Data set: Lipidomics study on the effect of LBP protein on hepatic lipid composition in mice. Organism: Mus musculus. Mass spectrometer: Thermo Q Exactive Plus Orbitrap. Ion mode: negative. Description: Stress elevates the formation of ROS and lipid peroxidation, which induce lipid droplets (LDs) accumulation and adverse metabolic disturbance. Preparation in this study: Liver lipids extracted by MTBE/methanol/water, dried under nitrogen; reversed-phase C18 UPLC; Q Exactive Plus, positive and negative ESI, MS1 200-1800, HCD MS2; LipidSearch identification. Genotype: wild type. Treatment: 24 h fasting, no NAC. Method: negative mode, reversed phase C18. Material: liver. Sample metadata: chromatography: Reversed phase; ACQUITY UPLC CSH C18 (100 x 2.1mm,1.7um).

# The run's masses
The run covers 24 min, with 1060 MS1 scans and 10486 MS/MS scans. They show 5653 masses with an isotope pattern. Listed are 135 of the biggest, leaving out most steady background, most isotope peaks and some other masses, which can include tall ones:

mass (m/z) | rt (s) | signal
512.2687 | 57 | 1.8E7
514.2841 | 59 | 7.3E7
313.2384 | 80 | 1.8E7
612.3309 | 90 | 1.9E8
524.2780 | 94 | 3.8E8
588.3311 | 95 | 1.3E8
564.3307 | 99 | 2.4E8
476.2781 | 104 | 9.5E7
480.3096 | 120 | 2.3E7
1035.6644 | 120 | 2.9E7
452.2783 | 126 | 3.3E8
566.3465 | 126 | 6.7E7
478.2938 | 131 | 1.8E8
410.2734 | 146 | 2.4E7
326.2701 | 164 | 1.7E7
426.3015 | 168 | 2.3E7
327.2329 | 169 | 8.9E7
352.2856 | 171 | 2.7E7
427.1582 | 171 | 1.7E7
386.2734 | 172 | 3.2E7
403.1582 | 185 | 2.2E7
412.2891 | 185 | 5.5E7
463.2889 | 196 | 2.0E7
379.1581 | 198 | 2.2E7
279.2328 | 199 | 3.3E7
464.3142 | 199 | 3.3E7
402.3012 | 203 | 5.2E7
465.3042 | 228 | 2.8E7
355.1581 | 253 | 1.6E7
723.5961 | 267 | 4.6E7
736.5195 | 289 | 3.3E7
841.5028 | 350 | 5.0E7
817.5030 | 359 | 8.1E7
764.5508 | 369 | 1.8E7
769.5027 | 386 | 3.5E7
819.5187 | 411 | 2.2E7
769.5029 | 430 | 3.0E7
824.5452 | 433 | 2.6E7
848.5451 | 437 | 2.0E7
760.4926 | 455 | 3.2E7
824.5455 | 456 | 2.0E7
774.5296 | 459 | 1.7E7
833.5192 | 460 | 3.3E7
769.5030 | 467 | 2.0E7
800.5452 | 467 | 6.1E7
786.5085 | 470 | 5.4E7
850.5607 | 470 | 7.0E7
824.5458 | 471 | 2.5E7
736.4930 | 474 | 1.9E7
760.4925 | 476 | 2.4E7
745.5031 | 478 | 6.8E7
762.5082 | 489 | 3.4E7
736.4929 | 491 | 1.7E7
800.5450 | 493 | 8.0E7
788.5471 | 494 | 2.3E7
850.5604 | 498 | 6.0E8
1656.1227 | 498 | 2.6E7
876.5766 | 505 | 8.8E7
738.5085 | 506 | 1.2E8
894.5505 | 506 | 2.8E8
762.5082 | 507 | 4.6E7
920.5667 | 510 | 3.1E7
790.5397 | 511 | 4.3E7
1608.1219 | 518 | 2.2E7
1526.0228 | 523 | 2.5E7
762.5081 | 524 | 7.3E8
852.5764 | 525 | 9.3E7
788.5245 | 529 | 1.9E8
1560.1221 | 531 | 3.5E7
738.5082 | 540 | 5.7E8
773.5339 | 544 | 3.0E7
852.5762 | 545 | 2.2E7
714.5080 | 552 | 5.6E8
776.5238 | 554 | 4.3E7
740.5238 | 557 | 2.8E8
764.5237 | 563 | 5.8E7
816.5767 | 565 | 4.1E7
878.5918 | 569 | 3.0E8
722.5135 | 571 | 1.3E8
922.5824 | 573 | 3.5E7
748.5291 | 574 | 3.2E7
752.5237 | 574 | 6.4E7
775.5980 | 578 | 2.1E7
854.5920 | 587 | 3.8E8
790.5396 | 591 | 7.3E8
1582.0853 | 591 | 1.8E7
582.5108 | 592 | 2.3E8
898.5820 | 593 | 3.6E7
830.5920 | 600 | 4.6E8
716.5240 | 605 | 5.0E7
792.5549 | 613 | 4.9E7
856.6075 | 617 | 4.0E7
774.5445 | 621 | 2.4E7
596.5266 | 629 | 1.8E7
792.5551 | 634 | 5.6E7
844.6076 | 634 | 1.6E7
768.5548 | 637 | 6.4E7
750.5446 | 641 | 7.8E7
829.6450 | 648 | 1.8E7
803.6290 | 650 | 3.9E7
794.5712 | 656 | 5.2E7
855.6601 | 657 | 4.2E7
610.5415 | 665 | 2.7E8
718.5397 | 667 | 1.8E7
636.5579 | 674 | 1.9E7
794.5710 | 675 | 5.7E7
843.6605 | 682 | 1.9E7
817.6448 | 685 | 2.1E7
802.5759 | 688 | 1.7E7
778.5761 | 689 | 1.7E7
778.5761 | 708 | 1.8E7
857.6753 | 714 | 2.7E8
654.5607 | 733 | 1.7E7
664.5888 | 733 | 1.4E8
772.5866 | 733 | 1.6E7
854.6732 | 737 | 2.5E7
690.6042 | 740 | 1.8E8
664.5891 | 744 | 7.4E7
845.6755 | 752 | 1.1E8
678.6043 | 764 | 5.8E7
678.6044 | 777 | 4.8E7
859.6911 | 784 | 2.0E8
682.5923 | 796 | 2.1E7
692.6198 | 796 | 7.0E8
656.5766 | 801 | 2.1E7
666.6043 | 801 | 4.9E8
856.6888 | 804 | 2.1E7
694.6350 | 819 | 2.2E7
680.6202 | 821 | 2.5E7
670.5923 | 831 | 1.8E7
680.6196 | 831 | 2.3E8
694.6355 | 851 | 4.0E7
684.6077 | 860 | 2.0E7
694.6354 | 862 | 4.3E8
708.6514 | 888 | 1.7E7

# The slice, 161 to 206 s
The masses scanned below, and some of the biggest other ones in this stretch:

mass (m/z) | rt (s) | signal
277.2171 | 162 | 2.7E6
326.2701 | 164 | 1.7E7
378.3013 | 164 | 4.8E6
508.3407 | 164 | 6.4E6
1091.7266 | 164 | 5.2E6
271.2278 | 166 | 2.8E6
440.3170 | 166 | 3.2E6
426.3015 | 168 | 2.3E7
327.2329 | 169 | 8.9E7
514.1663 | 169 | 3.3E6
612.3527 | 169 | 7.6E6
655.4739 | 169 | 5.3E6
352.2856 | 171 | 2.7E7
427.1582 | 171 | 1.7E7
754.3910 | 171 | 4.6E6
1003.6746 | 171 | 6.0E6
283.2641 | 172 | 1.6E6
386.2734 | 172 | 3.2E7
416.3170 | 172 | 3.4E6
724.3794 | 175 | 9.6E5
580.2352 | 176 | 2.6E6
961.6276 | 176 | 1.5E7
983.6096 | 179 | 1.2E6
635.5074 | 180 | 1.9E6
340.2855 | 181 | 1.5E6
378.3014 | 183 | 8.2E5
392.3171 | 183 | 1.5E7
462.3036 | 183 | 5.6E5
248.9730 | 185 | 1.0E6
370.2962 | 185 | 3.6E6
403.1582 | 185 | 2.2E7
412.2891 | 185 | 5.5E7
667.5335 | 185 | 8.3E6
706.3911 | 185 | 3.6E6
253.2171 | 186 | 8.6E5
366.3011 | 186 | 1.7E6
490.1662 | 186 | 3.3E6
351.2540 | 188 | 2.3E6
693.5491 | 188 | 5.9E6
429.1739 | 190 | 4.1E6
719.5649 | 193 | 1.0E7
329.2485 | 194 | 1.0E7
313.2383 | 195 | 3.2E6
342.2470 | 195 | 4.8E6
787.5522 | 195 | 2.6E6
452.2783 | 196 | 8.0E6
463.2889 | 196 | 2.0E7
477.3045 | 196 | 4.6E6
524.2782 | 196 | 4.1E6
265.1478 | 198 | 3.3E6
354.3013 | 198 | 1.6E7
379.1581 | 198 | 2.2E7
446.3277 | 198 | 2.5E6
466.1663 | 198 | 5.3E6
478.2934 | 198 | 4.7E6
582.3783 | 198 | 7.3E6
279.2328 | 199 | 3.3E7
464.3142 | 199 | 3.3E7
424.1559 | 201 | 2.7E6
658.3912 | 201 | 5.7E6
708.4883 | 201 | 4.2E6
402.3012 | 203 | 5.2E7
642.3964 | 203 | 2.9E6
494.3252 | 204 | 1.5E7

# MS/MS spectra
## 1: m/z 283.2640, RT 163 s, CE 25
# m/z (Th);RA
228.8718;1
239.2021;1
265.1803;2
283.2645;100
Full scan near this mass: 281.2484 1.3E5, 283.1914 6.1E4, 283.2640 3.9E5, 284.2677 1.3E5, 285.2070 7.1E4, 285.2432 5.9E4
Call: Best ion formula, uncertain: C18H35O2-. A better scan would help confirm this.

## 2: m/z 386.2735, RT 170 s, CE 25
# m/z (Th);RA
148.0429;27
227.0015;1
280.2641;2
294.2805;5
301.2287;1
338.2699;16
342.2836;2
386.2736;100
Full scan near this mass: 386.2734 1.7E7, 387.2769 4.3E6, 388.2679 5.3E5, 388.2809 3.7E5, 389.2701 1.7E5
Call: Met-C16:0, CCCCCCCCCCCCCCCC(=O)NC(CCSC)C(=O)O or a close isomer (C21H41NO3S, [M-H]-). Likely class: Carboxylic acids and derivatives.
Fragment ions:
m/z 148.0429 C5H10NO2S-
m/z 280.2641 C18H34NO-
m/z 294.2805 C19H36NO-
m/z 338.2699 C20H36NO3-
m/z 342.2836 C20H40NOS-
m/z 386.2736 precursor

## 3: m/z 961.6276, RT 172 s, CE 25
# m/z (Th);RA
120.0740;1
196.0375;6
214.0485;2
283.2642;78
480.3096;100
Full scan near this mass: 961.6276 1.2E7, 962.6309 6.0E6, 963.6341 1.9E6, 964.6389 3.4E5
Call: The ion is C46H95N2O14P2-. Likely class: Glycerophospholipids.
Fragment ions:
m/z 196.0375 C5H11NO5P-
m/z 283.2642 C18H35O2-
m/z 480.3096 C23H47NO7P-

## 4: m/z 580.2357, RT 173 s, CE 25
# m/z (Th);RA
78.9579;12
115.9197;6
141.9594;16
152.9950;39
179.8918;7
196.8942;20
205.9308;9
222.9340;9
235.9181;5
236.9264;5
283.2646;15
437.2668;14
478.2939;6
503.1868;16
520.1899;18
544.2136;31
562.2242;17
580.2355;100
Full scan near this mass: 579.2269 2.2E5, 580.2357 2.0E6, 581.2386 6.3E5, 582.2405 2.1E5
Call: Mass differences fit H2O to 562.2242, 2 H2O to 544.2136.

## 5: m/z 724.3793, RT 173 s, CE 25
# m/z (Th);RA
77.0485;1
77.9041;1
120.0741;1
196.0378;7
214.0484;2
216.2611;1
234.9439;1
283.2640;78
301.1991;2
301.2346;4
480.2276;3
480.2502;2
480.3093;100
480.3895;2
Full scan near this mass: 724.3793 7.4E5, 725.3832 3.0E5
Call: Unassigned.

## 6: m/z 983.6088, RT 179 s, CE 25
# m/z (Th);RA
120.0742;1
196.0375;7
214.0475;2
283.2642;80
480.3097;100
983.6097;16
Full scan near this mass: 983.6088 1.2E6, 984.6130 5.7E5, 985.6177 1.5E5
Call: Best ion formula, uncertain: C46H94N2NaO14P2-. This ion alone may not settle the call.
Fragment ions:
m/z 283.2642 C18H35O2-
m/z 983.6097 precursor

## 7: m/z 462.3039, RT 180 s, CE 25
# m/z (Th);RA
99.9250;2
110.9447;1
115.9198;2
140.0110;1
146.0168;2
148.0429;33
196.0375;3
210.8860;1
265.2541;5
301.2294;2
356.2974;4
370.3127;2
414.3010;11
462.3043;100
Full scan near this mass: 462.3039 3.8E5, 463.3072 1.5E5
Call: Ion C27H44NO3S-, likely [M-H]- of C27H45NO3S; structure open. Likely class: Carboxylic acids and derivatives.
Fragment ions:
m/z 148.0429 C5H10NO2S-
m/z 265.2541 C18H33O-
m/z 414.3010 C26H40NO3-
m/z 462.3043 precursor

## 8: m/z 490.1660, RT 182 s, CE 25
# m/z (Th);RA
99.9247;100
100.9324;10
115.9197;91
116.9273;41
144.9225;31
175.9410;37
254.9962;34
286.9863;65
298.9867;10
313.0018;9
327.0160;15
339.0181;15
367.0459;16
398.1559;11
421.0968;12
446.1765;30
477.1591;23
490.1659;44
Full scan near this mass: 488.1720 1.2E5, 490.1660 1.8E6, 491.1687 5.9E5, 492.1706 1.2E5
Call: Likely iron adduct ion: FeC16H38N2O9S-.

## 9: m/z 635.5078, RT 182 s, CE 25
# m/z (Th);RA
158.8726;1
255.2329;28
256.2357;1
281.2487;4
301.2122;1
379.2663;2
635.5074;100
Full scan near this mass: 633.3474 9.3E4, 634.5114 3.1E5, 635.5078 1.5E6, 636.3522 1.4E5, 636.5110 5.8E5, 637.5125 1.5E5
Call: Candidate ion formulas, none certain: C39H71O4S-, score 0.63. The first would be C39H72O4S as [M-H]-. If C39H71O4S-: assigned ions: 379.2663 C23H39O2S-, 281.2487 C18H33O2-, 255.2329 C16H31O2-.

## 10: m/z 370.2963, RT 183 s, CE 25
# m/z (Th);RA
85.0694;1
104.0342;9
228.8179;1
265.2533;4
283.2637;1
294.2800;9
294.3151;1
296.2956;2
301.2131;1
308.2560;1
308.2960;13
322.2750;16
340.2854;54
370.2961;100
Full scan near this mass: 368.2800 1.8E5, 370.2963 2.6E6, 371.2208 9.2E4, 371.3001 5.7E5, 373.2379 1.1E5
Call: [M-H]- of C21H41NO4; probably Ser-C18:0, CCCCCCCCCCCCCCCCCC(=O)NC(CO)C(=O)O or a near isomer. Likely class: Carboxylic acids and derivatives.
Fragment ions:
m/z 265.2533 C18H33O-
m/z 294.2800 C19H36NO-
m/z 296.2956 C19H38NO-
m/z 308.2960 C20H38NO-
m/z 322.2750 C20H36NO2-
m/z 340.2854 C20H38NO3-
m/z 370.2961 precursor

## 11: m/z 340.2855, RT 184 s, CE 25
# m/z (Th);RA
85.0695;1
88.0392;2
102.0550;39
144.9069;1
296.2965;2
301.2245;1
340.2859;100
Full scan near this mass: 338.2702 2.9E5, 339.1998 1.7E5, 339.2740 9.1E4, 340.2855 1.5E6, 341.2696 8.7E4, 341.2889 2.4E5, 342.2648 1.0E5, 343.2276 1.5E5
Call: Best ion formula, uncertain: C20H38NO3-.
Fragment ions:
m/z 102.0550 C4H8NO2-
m/z 296.2965 C19H38NO-
m/z 340.2859 precursor

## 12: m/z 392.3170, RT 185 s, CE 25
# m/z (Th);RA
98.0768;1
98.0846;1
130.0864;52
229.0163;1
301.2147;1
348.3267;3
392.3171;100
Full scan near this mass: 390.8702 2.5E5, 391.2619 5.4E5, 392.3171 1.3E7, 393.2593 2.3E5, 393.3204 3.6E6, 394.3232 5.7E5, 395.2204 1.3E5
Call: Probably FA 18:2 amide of leucine, C24H43NO3, as [M-H]-. A better scan would help confirm this.
Fragment ions:
m/z 130.0864 C6H12NO2-
m/z 348.3267 C23H42NO-
m/z 392.3171 precursor

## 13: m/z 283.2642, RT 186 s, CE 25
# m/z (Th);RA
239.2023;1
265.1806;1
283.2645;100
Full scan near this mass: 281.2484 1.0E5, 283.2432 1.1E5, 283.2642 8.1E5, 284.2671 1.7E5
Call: The ion is C18H35O2-. May be an in-source fragment.
Fragment ions:
m/z 239.2023 C15H27O2-
m/z 283.2645 precursor

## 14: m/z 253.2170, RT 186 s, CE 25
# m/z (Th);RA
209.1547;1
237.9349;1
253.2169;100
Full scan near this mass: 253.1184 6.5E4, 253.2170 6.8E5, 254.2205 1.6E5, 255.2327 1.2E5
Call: The ion is C16H29O2-. A better scan would help confirm this.
Fragment ions:
m/z 209.1547 C13H21O2-
m/z 253.2169 precursor

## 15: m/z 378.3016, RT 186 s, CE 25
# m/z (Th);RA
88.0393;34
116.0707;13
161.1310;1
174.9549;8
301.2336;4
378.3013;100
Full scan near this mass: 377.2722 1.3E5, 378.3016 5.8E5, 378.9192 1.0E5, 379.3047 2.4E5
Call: Best ion formula, uncertain: C23H40NO3-.

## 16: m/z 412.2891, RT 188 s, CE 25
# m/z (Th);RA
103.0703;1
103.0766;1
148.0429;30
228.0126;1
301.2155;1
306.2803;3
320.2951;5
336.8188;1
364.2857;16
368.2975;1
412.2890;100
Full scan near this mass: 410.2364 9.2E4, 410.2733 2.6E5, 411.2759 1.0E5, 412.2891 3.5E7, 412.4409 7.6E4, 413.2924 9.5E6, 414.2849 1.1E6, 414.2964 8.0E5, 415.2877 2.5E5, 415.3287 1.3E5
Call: Tentatively the lipid FA 18:1 amide of methionine (C23H43NO3S, [M-H]-).
Fragment ions:
m/z 148.0429 C5H10NO2S-
m/z 306.2803 C20H36NO-
m/z 320.2951 C21H38NO-
m/z 364.2857 C22H38NO3-
m/z 412.2890 precursor

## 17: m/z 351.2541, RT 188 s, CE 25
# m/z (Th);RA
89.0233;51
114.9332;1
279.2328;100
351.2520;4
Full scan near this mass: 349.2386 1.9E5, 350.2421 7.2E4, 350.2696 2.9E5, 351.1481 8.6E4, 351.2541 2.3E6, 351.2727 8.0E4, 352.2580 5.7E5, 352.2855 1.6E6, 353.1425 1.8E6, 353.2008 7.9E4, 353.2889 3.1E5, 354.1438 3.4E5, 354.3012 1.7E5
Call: Tentatively the lipid FA 18:2 ester of lactic acid (C21H36O4, [M-H]-).
Fragment ions:
m/z 279.2328 C18H31O2-
m/z 351.2520 precursor

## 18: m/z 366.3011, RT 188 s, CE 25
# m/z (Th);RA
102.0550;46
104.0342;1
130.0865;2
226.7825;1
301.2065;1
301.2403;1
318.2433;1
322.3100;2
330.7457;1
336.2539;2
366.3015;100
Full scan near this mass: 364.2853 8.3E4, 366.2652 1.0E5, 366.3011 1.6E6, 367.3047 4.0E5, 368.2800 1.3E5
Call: Tentatively the lipid FA 16:1 amide of leucine (C22H41NO3, [M-H]-). A better scan would help confirm this.
Fragment ions:
m/z 102.0550 C4H8NO2-
m/z 130.0865 C6H12NO2-
m/z 336.2539 C20H34NO3-
m/z 366.3015 precursor

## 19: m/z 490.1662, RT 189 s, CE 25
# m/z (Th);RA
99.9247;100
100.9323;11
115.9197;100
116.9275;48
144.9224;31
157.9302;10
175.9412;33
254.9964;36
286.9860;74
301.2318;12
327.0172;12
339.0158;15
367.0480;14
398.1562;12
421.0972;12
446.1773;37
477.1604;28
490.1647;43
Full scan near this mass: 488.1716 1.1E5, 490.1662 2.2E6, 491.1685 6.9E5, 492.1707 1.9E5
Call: Likely iron adduct ion: FeC16H38N2O9S-.

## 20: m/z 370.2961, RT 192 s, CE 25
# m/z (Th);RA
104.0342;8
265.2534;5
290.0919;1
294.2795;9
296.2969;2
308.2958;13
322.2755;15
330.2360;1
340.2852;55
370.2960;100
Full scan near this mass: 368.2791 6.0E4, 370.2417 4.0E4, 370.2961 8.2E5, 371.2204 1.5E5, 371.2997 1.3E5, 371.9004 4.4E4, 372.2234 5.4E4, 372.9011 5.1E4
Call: [M-H]- of C21H41NO4; probably Ser-C18:0, CCCCCCCCCCCCCCCCCC(=O)NC(CO)C(=O)O or a near isomer. Likely class: Carboxylic acids and derivatives.
Fragment ions:
m/z 265.2534 C18H33O-
m/z 294.2795 C19H36NO-
m/z 308.2958 C20H38NO-
m/z 322.2755 C20H36NO2-
m/z 340.2852 C20H38NO3-
m/z 370.2960 precursor

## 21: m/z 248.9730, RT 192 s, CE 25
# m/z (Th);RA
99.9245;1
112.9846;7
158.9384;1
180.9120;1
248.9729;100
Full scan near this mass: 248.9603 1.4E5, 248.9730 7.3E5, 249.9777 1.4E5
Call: Likely inorganic or metal-containing ion. A better scan would help confirm this.

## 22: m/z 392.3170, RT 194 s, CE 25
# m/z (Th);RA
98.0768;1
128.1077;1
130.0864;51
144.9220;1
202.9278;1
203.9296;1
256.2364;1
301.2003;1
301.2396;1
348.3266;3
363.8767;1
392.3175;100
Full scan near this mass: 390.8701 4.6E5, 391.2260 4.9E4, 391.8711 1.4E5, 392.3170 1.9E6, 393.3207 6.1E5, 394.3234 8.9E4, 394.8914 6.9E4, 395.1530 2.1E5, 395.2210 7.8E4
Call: Probably FA 18:2 amide of leucine, C24H43NO3, as [M-H]-. A better scan would help confirm this.
Fragment ions:
m/z 130.0864 C6H12NO2-
m/z 348.3266 C23H42NO-
m/z 392.3175 precursor

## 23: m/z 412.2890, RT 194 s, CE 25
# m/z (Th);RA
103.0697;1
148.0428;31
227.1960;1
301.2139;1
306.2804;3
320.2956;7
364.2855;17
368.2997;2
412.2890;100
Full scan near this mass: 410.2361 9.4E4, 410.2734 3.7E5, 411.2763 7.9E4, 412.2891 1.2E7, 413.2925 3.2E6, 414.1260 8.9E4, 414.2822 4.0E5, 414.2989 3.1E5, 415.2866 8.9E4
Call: Tentatively the lipid FA 18:1 amide of methionine (C23H43NO3S, [M-H]-).
Fragment ions:
m/z 148.0428 C5H10NO2S-
m/z 306.2804 C20H36NO-
m/z 320.2956 C21H38NO-
m/z 364.2855 C22H38NO3-
m/z 368.2997 C22H42NOS-
m/z 412.2890 precursor

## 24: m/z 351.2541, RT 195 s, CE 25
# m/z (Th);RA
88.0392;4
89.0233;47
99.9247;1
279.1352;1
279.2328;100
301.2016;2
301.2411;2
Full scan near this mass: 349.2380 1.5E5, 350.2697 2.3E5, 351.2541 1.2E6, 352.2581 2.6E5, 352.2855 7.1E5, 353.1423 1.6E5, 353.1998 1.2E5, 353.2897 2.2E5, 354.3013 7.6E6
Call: Best ion formula, uncertain: C21H35O4-.
Fragment ions:
m/z 279.2328 C18H31O2-

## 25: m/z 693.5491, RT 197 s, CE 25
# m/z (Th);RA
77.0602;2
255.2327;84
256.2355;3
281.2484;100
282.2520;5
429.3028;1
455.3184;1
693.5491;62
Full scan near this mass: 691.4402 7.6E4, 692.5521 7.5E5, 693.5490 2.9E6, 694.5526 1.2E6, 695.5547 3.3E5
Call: Candidate ion formulas, none certain: C44H74N2O2P-, score 0.21.

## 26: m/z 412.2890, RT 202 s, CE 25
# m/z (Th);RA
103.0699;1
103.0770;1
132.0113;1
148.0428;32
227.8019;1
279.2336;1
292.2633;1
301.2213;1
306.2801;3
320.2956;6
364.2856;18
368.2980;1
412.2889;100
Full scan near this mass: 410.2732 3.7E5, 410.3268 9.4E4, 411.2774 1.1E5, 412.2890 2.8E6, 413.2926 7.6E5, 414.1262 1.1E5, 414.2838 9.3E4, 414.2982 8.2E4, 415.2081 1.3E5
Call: Tentatively the lipid FA 18:1 amide of methionine (C23H43NO3S, [M-H]-).
Fragment ions:
m/z 148.0428 C5H10NO2S-
m/z 306.2801 C20H36NO-
m/z 320.2956 C21H38NO-
m/z 364.2856 C22H38NO3-
m/z 368.2980 C22H42NOS-
m/z 412.2889 precursor

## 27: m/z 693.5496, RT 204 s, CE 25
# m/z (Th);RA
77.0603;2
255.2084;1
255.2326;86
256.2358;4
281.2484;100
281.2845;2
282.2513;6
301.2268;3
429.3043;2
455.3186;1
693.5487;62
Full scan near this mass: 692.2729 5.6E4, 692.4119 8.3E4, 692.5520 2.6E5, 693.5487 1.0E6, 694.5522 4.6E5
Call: Candidate ion formulas, none certain: C42H77O5S-, score 0.09.

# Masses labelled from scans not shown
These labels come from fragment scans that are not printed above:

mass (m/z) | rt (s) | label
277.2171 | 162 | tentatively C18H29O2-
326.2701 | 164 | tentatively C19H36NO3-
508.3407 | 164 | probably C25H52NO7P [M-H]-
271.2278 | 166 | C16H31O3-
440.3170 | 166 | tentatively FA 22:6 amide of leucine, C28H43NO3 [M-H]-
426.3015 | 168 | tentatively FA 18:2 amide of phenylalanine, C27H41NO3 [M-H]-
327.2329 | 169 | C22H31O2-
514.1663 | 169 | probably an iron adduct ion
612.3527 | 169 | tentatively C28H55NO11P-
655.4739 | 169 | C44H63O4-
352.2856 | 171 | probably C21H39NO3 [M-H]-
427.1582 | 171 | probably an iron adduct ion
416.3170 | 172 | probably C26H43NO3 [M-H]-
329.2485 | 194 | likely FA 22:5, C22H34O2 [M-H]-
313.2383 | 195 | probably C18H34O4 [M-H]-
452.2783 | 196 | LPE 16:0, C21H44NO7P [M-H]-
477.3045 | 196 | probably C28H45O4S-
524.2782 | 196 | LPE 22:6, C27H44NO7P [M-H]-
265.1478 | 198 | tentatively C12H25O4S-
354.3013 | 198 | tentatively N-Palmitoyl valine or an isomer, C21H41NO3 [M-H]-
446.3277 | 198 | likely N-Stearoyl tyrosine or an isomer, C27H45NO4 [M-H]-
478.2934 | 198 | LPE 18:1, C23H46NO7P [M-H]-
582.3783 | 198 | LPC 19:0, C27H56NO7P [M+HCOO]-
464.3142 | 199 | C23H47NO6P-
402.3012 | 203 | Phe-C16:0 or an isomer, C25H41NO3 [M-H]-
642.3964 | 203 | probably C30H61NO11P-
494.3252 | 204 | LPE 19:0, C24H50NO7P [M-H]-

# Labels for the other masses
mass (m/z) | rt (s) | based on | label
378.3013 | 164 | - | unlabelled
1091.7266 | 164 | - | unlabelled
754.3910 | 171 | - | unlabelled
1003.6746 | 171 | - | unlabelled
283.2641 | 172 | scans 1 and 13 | tentatively C18H35O2-
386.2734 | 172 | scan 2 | Met-C16:0 or an isomer, C21H41NO3S [M-H]-
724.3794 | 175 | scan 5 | unlabelled
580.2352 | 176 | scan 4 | unlabelled
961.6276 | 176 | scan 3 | C46H95N2O14P2-
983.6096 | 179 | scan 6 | tentatively C46H94N2NaO14P2-
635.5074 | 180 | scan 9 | unlabelled
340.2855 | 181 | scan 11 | tentatively C20H38NO3-
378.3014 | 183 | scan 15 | tentatively C23H40NO3-
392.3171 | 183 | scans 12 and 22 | likely FA 18:2 amide of leucine, C24H43NO3 [M-H]-
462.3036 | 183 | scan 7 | probably C27H45NO3S [M-H]-
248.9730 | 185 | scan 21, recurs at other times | probably an inorganic or metal-containing ion (perhaps background, or a peak's tail)
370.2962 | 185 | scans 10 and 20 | likely Ser-C18:0 or an isomer, C21H41NO4 [M-H]-
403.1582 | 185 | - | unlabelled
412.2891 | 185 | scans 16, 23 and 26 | tentatively FA 18:1 amide of methionine, C23H43NO3S [M-H]-
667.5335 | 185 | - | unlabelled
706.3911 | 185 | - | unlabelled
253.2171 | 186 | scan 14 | probably C16H29O2-
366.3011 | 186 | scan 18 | tentatively FA 16:1 amide of leucine, C22H41NO3 [M-H]-
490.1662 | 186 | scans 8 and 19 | probably an iron adduct ion
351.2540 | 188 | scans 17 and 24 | tentatively FA 18:2 ester of lactic acid, C21H36O4 [M-H]-
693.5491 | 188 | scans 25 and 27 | unlabelled
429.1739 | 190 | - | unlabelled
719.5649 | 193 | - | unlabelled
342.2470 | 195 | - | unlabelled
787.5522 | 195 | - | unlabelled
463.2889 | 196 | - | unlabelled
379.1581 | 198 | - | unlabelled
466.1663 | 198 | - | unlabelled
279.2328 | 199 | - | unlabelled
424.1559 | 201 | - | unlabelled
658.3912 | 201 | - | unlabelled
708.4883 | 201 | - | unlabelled